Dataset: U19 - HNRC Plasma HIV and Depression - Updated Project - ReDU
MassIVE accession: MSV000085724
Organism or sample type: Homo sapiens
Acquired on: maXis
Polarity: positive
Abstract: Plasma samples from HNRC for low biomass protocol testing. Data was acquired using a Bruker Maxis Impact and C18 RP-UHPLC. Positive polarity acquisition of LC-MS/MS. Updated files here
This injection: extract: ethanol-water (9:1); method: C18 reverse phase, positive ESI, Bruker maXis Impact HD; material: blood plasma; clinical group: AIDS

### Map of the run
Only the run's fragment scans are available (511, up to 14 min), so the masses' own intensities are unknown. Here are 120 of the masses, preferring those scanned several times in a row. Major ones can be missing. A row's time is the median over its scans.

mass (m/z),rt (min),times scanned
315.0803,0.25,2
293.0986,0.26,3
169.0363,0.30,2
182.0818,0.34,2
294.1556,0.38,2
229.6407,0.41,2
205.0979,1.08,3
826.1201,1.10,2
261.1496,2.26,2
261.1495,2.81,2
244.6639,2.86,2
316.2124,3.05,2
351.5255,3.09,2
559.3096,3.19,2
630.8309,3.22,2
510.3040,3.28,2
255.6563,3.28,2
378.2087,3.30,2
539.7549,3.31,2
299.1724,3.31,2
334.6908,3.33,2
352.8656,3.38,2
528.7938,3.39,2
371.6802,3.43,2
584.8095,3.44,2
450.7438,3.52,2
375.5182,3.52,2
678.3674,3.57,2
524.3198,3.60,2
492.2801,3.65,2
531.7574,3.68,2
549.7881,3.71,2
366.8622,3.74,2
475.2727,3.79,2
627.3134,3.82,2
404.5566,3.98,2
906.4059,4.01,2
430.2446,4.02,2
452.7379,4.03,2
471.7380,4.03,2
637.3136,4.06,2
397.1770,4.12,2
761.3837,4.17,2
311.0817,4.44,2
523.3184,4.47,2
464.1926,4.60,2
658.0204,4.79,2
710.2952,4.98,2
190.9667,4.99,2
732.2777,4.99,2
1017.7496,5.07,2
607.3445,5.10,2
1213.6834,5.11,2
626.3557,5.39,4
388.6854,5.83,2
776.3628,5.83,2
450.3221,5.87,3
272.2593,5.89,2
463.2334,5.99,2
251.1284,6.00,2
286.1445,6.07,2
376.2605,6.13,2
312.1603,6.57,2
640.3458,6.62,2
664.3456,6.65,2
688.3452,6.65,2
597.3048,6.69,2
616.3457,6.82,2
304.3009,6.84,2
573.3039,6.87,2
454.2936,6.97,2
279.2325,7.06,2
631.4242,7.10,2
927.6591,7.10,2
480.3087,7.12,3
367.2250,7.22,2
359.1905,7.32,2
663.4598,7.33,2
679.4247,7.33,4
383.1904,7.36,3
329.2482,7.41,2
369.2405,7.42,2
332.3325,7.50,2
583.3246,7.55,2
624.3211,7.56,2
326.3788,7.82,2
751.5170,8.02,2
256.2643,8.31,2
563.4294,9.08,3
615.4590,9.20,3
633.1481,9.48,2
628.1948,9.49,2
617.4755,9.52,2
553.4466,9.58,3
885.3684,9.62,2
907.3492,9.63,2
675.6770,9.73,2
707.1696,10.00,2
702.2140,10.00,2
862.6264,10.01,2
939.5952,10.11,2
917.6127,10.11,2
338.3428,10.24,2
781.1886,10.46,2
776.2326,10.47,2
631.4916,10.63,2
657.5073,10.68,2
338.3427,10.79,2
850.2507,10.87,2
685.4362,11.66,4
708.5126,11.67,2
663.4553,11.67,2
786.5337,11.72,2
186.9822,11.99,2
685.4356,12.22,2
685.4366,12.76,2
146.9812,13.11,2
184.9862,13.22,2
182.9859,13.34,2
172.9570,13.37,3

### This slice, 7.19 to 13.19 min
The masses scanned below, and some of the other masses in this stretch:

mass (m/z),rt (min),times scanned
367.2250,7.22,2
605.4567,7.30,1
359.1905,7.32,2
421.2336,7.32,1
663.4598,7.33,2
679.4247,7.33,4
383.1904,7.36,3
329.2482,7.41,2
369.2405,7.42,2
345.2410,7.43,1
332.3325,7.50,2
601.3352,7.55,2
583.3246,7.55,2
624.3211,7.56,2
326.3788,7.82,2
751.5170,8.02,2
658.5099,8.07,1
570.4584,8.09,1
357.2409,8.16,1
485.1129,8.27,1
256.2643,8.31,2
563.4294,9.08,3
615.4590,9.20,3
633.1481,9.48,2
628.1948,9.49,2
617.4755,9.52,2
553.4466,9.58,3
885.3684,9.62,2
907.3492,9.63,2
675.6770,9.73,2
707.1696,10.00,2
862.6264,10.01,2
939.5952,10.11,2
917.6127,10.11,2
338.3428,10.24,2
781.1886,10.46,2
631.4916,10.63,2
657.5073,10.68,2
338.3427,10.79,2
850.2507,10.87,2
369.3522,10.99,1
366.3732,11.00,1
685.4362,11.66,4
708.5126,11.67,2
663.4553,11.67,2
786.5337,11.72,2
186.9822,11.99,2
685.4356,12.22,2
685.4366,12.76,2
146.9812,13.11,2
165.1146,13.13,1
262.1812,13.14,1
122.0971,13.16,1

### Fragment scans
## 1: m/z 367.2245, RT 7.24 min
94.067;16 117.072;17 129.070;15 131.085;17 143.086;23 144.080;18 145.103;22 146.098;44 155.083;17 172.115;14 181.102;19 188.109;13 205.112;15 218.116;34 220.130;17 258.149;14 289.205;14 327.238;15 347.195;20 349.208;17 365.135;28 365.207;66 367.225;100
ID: Small ions: 143.086 C11H11+, 129.070 C10H9+.

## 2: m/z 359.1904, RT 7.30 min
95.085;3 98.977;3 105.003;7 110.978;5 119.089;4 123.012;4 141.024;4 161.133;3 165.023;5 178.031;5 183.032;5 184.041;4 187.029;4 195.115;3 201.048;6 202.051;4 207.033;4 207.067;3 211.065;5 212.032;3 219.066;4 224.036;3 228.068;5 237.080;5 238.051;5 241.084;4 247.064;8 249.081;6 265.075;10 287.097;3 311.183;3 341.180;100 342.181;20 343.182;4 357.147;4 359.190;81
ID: Precursor loses H2O to 341.180. Formula candidates: C18H31O5S+ 0.10.

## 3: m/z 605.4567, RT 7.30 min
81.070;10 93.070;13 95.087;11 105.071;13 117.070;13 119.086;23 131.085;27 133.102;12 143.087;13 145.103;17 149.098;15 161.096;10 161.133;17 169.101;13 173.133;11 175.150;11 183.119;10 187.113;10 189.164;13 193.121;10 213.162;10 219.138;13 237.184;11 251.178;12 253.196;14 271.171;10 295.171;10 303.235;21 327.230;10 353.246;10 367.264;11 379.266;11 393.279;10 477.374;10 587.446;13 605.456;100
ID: Ion formula probably C40H61O4+.
Peaks:
  605.456: C40H61O4+ (precursor)
  587.446: C40H59O3+ loss of H2O
  477.374: C33H49O2+
  393.279: C27H37O2+
  379.266: C26H35O2+
  367.264: C25H35O2+
  295.171: C20H23O2+
  271.171: C18H23O2+
  253.196: C19H25+
  219.138: C14H19O2+
  189.164: C14H21+
  187.113: C13H15O+
  173.133: C13H17+
  169.101: C13H13+
  161.133: C12H17+
  149.098: C10H13O+
  145.103: C11H13+
  143.087: C11H11+
  133.102: C10H13+
  119.086: C9H11+
  117.070: C9H9+
  105.071: C8H9+
  95.087: C7H11+
  93.070: C7H9+
  81.070: C6H9+

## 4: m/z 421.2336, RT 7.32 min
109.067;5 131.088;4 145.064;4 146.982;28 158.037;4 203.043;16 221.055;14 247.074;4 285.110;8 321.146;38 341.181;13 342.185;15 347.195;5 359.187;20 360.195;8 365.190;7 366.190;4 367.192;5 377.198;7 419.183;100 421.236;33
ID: Ion formula probably C18H39NaO7P+. The call may need more than this one scan.

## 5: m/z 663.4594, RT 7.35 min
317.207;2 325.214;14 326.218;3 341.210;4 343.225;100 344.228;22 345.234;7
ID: Ion formula probably C40H64NaO6+. This scan alone may not settle the call.
Peaks:
  343.225: C20H32NaO3+
  325.214: C20H30NaO2+

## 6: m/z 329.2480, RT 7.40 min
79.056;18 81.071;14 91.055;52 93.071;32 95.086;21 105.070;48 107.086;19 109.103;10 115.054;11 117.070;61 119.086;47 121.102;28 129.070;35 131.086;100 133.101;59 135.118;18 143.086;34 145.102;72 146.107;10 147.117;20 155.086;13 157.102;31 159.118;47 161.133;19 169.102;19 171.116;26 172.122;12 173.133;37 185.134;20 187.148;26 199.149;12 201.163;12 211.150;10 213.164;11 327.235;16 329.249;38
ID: Likely the lipid FA 22:5;O (C22H34O3, [M+H-H2O]+).
Peaks:
  329.249: C22H33O2+ (precursor)
  213.164: C16H21+
  211.150: C16H19+
  199.149: C15H19+
  187.148: C14H19+
  185.134: C14H17+
  173.133: C13H17+
  169.102: C13H13+
  161.133: C12H17+
  159.118: C12H15+
  157.102: C12H13+
  155.086: C12H11+
  147.117: C11H15+
  145.102: C11H13+
  143.086: C11H11+
  135.118: C10H15+
  133.101: C10H13+
  131.086: C10H11+
  129.070: C10H9+
  121.102: C9H13+
  119.086: C9H11+
  117.070: C9H9+
  115.054: C9H7+
  107.086: C8H11+
  105.070: C8H9+
  95.086: C7H11+
  93.071: C7H9+
  91.055: C7H7+

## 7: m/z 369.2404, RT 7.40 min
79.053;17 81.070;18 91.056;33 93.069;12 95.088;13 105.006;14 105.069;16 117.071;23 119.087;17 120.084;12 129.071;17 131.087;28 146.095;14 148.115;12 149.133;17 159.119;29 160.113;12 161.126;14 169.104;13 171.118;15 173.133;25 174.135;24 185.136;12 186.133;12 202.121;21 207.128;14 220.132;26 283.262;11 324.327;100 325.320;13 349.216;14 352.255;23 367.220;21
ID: Ion formula probably C22H34NaO3+. Some main peaks are unassigned, so the spectrum may be mixed.

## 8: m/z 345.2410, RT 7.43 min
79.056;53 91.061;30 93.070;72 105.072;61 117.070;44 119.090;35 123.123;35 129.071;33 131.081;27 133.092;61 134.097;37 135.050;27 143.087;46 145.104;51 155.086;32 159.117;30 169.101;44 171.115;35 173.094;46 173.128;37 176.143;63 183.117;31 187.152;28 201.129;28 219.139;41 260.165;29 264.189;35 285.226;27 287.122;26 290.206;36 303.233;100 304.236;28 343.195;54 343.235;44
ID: Ion formula probably C20H34NaO3+.

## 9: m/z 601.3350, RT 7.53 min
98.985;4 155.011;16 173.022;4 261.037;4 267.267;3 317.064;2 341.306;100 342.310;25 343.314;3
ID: Likely the lipid LPI 18:0 (C27H53O12P, [M+H]+).
Peaks:
  341.306: C21H41O3+
  155.011: C3H8O5P+
  98.985: H4O4P+

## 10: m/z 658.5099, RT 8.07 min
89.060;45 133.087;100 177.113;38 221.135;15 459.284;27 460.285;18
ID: Ion C33H72NO11+, likely [M+NH4]+ of C33H68O11; structure open. Likely class: Organooxygen compounds.
Chance of each structure for C33H68O11 [M+NH4]+:
  CCCCCCCCCCCC(C)OCCOCCOCCOCCOCCOCCOCCOCCOCCOCCO, p=13%
  C13-Alcohol-10-ethoxylate, CCCCCCCCCCCCCOCCOCCOCCOCCOCCOCCOCCOCCOCCOCCO, p=11%
  not listed, p=76%
Peaks:
  459.284: C20H43O11+
  177.113: C8H17O4+
  133.087: C6H13O3+
  89.060: C4H9O2+

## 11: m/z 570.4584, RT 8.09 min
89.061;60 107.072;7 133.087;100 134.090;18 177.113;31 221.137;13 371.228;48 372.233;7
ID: Ion C29H64NO9+, likely [M+NH4]+ of C29H60O9; structure open.
Chance of each structure for C29H60O9 [M+NH4]+:
  CCCCCCCCCCCC(C)OCCOCCOCCOCCOCCOCCOCCOCCO, p=26%
  CCCCCCCCCCCCCOCCOCCOCCOCCOCCOCCOCCOCCO, p=14%
  CCCCCCCCCCC(CC)OCCOCCOCCOCCOCCOCCOCCOCCO (in silico), p=4%
  CCCCCCC(CCCCCC)OCCOCCOCCOCCOCCOCCOCCOCCO (in silico), p=3%
  not listed, p=53%
Peaks:
  371.228: C16H35O9+
  177.113: C8H17O4+
  133.087: C6H13O3+
  89.061: C4H9O2+

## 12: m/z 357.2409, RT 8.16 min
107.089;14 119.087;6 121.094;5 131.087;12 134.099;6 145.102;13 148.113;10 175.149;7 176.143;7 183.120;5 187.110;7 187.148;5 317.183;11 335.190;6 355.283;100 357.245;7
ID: Small ions: 148.113 C10H14N+, 145.102 C11H13+, 119.087 C9H11+.

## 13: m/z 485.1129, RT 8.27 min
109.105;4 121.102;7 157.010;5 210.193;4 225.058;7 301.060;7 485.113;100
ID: The ion is C23H21F3N2NaO3S+. Another ion of the same compound would help confirm this.
Peaks:
  485.113: C23H21F3N2NaO3S+ (precursor)
  121.102: C9H13+

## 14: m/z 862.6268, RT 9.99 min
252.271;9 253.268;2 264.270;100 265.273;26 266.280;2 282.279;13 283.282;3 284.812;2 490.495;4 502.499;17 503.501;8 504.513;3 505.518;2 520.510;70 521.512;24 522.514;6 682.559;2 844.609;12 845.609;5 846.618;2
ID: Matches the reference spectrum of Hex2Cer 18:1;O2/16:0: C46H87NO13, ion [M+H]+. Double-bond positions are not determined.
Peaks:
  520.510: C34H66NO2+
  502.499: C34H64NO+
  264.270: C18H34N+
  252.271: C17H34N+

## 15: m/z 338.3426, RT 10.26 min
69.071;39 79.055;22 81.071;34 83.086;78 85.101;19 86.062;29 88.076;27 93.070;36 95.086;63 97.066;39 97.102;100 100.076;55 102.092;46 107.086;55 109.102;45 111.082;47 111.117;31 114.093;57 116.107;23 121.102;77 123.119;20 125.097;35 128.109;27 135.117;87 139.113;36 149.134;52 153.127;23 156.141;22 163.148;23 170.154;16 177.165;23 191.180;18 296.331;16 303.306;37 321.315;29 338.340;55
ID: [M+H]+ of FA 22:1 amide, C22H43NO; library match, given at the level the spectrum supports.
Peaks:
  338.340: C22H44NO+ (precursor)
  321.315: C22H41O+ loss of NH3
  303.306: C22H39+ loss of H2O + NH3
  177.165: C13H21+
  163.148: C12H19+
  153.127: C10H17O+
  149.134: C11H17+
  139.113: C9H15O+
  135.117: C10H15+
  128.109: C7H14NO+
  125.097: C8H13O+
  121.102: C9H13+
  114.093: C6H12NO+
  111.117: C8H15+
  111.082: C7H11O+
  109.102: C8H13+
  107.086: C8H11+
  100.076: C5H10NO+
  97.102: C7H13+
  97.066: C6H9O+
  95.086: C7H11+
  93.070: C7H9+
  85.101: C6H13+
  83.086: C6H11+
  81.071: C6H9+
  69.071: C5H9+

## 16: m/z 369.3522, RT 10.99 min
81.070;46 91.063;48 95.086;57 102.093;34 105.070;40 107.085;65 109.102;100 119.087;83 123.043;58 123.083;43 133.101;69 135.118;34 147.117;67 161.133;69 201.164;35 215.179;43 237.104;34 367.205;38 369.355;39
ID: The ion is C27H45+.
Peaks:
  369.355: C27H45+ (precursor)
  201.164: C15H21+
  161.133: C12H17+
  147.117: C11H15+
  135.118: C10H15+
  119.087: C9H11+
  109.102: C8H13+
  105.070: C8H9+
  95.086: C7H11+
  81.070: C6H9+

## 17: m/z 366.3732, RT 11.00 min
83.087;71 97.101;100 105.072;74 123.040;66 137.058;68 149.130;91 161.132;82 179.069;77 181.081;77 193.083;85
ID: Ion formula probably C24H48NO+. Some main peaks are unassigned, so the spectrum may be mixed.

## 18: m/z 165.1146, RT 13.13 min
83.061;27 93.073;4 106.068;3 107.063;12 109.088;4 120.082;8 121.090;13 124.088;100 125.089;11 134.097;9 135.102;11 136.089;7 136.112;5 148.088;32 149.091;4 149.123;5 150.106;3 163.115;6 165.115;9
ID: The ion is C8H13N4+.
Peaks:
  165.115: C8H13N4+ (precursor)
  148.088: C8H10N3+ loss of NH3
  124.088: C6H10N3+ loss of C2H3N
  83.061: C4H7N2+ loss of C4H6N2

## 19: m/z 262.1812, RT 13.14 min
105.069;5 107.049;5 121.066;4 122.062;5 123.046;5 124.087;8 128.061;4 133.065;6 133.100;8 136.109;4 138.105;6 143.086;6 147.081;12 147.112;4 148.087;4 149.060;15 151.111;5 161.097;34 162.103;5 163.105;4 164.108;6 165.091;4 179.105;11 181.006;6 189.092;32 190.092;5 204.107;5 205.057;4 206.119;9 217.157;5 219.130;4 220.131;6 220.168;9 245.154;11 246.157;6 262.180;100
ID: The ion is C16H24NO2+.
Peaks:
  262.180: C16H24NO2+ (precursor)
  245.154: C16H21O2+ loss of NH3
  206.119: C12H16NO2+ loss of C4H8
  189.092: C12H13O2+ loss of C4H11N
  165.091: C10H13O2+ loss of C6H11N
  164.108: C10H14NO+ loss of C6H10O
  161.097: C11H13O+
  149.060: C9H9O2+
  147.081: C10H11O+
  143.086: C11H11+
  133.065: C9H9O+
  122.062: C7H8NO+
  121.066: C8H9O+
  107.049: C7H7O+

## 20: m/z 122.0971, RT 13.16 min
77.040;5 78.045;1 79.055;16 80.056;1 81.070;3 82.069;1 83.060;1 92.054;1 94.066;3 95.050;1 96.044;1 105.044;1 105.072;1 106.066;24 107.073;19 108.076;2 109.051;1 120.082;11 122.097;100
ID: Ion C8H12N+, likely [M+H]+ of C8H11N; structure open. Likely class: Pyridines and derivatives.
Chance of each structure for C8H11N [M+H]+:
  2,4,6-Trimethylpyridine, Cc1cc(C)nc(C)c1, p=38%
  2,3,6-trimethylpyridine, Cc1ccc(C)c(C)n1, p=4%
  not listed, p=58%
Peaks:
  122.097: C8H12N+ (precursor)
  107.073: C7H9N+•
  106.066: C7H8N+ loss of CH4
  94.066: C6H8N+ loss of C2H4
  81.070: C6H9+ loss of C2H3N
  79.055: C6H7+ loss of C2H5N
  77.040: C6H5+ loss of C2H7N

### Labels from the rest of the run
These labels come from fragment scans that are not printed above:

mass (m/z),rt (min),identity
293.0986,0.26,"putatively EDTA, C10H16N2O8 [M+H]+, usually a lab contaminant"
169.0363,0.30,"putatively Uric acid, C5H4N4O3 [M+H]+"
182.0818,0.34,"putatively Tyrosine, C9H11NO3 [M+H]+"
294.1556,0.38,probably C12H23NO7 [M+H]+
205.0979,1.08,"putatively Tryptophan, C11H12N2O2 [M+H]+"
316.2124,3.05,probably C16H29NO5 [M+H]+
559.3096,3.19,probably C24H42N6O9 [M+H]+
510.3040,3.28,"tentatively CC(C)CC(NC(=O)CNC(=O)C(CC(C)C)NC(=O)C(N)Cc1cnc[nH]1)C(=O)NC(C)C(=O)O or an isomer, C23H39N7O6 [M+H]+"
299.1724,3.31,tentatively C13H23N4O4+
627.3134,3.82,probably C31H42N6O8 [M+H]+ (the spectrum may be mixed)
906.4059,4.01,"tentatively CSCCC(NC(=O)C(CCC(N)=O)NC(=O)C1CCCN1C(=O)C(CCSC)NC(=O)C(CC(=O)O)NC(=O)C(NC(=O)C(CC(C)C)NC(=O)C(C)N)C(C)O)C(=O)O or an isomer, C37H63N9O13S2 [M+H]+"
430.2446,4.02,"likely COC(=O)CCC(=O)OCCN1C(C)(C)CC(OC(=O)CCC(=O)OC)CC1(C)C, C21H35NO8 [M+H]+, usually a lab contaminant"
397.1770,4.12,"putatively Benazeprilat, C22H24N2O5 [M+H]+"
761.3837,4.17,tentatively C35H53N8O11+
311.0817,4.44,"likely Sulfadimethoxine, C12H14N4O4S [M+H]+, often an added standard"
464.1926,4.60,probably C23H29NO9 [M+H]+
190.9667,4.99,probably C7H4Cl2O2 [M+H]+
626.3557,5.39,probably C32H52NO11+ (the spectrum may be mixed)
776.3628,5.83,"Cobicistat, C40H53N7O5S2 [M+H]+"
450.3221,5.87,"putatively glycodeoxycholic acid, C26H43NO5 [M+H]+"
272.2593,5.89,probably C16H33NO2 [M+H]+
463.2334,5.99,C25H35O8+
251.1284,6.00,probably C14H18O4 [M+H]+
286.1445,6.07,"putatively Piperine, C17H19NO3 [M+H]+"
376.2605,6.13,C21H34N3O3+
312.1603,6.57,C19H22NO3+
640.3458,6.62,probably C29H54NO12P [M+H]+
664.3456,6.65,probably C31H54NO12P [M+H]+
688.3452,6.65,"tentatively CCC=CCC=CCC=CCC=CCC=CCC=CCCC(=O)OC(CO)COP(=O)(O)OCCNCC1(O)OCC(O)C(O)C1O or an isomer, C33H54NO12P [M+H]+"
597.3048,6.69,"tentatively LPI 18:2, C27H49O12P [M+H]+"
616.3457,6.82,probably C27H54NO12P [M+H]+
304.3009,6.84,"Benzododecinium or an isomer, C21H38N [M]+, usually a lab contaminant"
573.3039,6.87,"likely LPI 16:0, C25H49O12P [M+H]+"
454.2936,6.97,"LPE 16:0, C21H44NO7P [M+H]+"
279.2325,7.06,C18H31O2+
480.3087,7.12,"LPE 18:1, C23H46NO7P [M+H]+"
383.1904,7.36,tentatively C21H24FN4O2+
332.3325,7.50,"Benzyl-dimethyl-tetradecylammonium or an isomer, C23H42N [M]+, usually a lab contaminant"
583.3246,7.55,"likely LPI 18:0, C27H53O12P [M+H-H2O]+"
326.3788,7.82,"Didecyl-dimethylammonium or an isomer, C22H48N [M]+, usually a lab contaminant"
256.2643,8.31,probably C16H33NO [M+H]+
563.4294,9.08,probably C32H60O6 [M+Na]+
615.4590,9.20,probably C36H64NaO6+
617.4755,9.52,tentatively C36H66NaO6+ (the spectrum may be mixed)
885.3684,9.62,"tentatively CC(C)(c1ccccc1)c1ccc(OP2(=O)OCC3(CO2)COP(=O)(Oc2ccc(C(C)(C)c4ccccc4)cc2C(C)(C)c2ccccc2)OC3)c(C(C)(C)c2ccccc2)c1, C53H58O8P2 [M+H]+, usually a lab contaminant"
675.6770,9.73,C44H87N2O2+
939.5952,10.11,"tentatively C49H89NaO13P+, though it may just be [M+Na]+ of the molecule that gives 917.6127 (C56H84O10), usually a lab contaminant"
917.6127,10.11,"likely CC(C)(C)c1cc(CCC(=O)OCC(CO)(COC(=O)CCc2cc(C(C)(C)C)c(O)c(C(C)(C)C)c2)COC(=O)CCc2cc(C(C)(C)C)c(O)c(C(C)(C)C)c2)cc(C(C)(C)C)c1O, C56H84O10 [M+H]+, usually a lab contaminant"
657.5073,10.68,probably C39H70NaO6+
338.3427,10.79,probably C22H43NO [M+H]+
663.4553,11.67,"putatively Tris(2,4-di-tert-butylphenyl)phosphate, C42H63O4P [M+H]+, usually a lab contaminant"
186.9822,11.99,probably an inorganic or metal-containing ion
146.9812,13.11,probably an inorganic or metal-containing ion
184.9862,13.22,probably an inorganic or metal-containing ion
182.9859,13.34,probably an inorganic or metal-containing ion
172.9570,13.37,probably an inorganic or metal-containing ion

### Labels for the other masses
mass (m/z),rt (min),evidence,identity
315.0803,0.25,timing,"probably [M+Na]+ of the molecule that gives 293.0986 (putatively EDTA), usually a lab contaminant"
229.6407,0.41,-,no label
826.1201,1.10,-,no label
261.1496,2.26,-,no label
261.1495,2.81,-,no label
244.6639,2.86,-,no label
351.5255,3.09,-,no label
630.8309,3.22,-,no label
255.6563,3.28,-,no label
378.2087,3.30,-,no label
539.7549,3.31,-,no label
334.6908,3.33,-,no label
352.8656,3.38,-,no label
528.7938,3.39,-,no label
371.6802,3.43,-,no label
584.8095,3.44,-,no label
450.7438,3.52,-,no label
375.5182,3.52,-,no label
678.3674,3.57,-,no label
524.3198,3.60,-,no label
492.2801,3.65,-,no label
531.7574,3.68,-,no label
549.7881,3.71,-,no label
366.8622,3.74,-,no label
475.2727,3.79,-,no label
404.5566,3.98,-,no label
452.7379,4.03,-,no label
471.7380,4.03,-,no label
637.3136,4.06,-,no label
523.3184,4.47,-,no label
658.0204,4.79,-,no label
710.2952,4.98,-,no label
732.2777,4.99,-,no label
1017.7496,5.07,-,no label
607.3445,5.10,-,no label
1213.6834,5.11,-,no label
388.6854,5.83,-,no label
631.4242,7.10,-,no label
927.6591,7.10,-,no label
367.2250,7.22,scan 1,no label
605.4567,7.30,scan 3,tentatively C40H61O4+
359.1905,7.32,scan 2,no label
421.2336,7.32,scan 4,tentatively C18H39NaO7P+
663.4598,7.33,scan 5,tentatively C40H64NaO6+
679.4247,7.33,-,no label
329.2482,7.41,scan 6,"likely FA 22:5;O, C22H34O3 [M+H-H2O]+"
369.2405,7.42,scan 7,tentatively C22H34NaO3+ (the spectrum may be mixed)
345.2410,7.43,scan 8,tentatively C20H34NaO3+
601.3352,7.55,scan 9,"likely LPI 18:0, C27H53O12P [M+H]+"
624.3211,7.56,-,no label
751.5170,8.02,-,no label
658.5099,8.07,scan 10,probably C33H68O11 [M+NH4]+
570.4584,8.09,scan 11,probably C29H60O9 [M+NH4]+
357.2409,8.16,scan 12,no label
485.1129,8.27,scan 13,probably C23H21F3N2NaO3S+
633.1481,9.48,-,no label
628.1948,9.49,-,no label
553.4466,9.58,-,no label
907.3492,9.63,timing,"probably [M+Na]+ of the molecule that gives 885.3684 (C53H58O8P2), usually a lab contaminant"
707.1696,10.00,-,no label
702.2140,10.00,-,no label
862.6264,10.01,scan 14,"putatively Hex2Cer 18:1;O2/16:0, C46H87NO13 [M+H]+"
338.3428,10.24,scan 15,"putatively FA 22:1 amide, C22H43NO [M+H]+, usually a lab contaminant"
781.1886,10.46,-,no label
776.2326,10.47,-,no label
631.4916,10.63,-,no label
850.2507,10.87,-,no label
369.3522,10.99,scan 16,C27H45+
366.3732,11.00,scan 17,tentatively C24H48NO+ (the spectrum may be mixed)
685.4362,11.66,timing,"probably [M+Na]+ of the molecule that gives 663.4553 (putatively Tris(2,4-di-tert-butylphenyl)phosphate), usually a lab contaminant"
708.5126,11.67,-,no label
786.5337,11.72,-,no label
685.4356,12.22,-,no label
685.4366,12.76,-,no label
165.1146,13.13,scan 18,C8H13N4+
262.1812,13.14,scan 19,C16H24NO2+
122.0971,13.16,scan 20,probably C8H11N [M+H]+

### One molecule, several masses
- At 0.26 min, 2 masses probably come from one molecule, putatively EDTA (C10H16N2O8), usually a lab contaminant: 293.0986 [M+H]+ and 315.0803 [M+Na]+.
- At 9.62 min, 2 masses probably come from one molecule, tentatively CC(C)(c1ccccc1)c1ccc(OP2(=O)OCC3(CO2)COP(=O)(Oc2ccc(C(C)(C)c4ccccc4)cc2C(C)(C)c2ccccc2)OC3)c(C(C)(C)c2ccccc2)c1 (C53H58O8P2), usually a lab contaminant: 885.3684 [M+H]+ and 907.3492 [M+Na]+.
- At 11.67 min, 2 masses probably come from one molecule, putatively Tris(2,4-di-tert-butylphenyl)phosphate (C42H63O4P), usually a lab contaminant: 663.4553 [M+H]+ and 685.4362 [M+Na]+.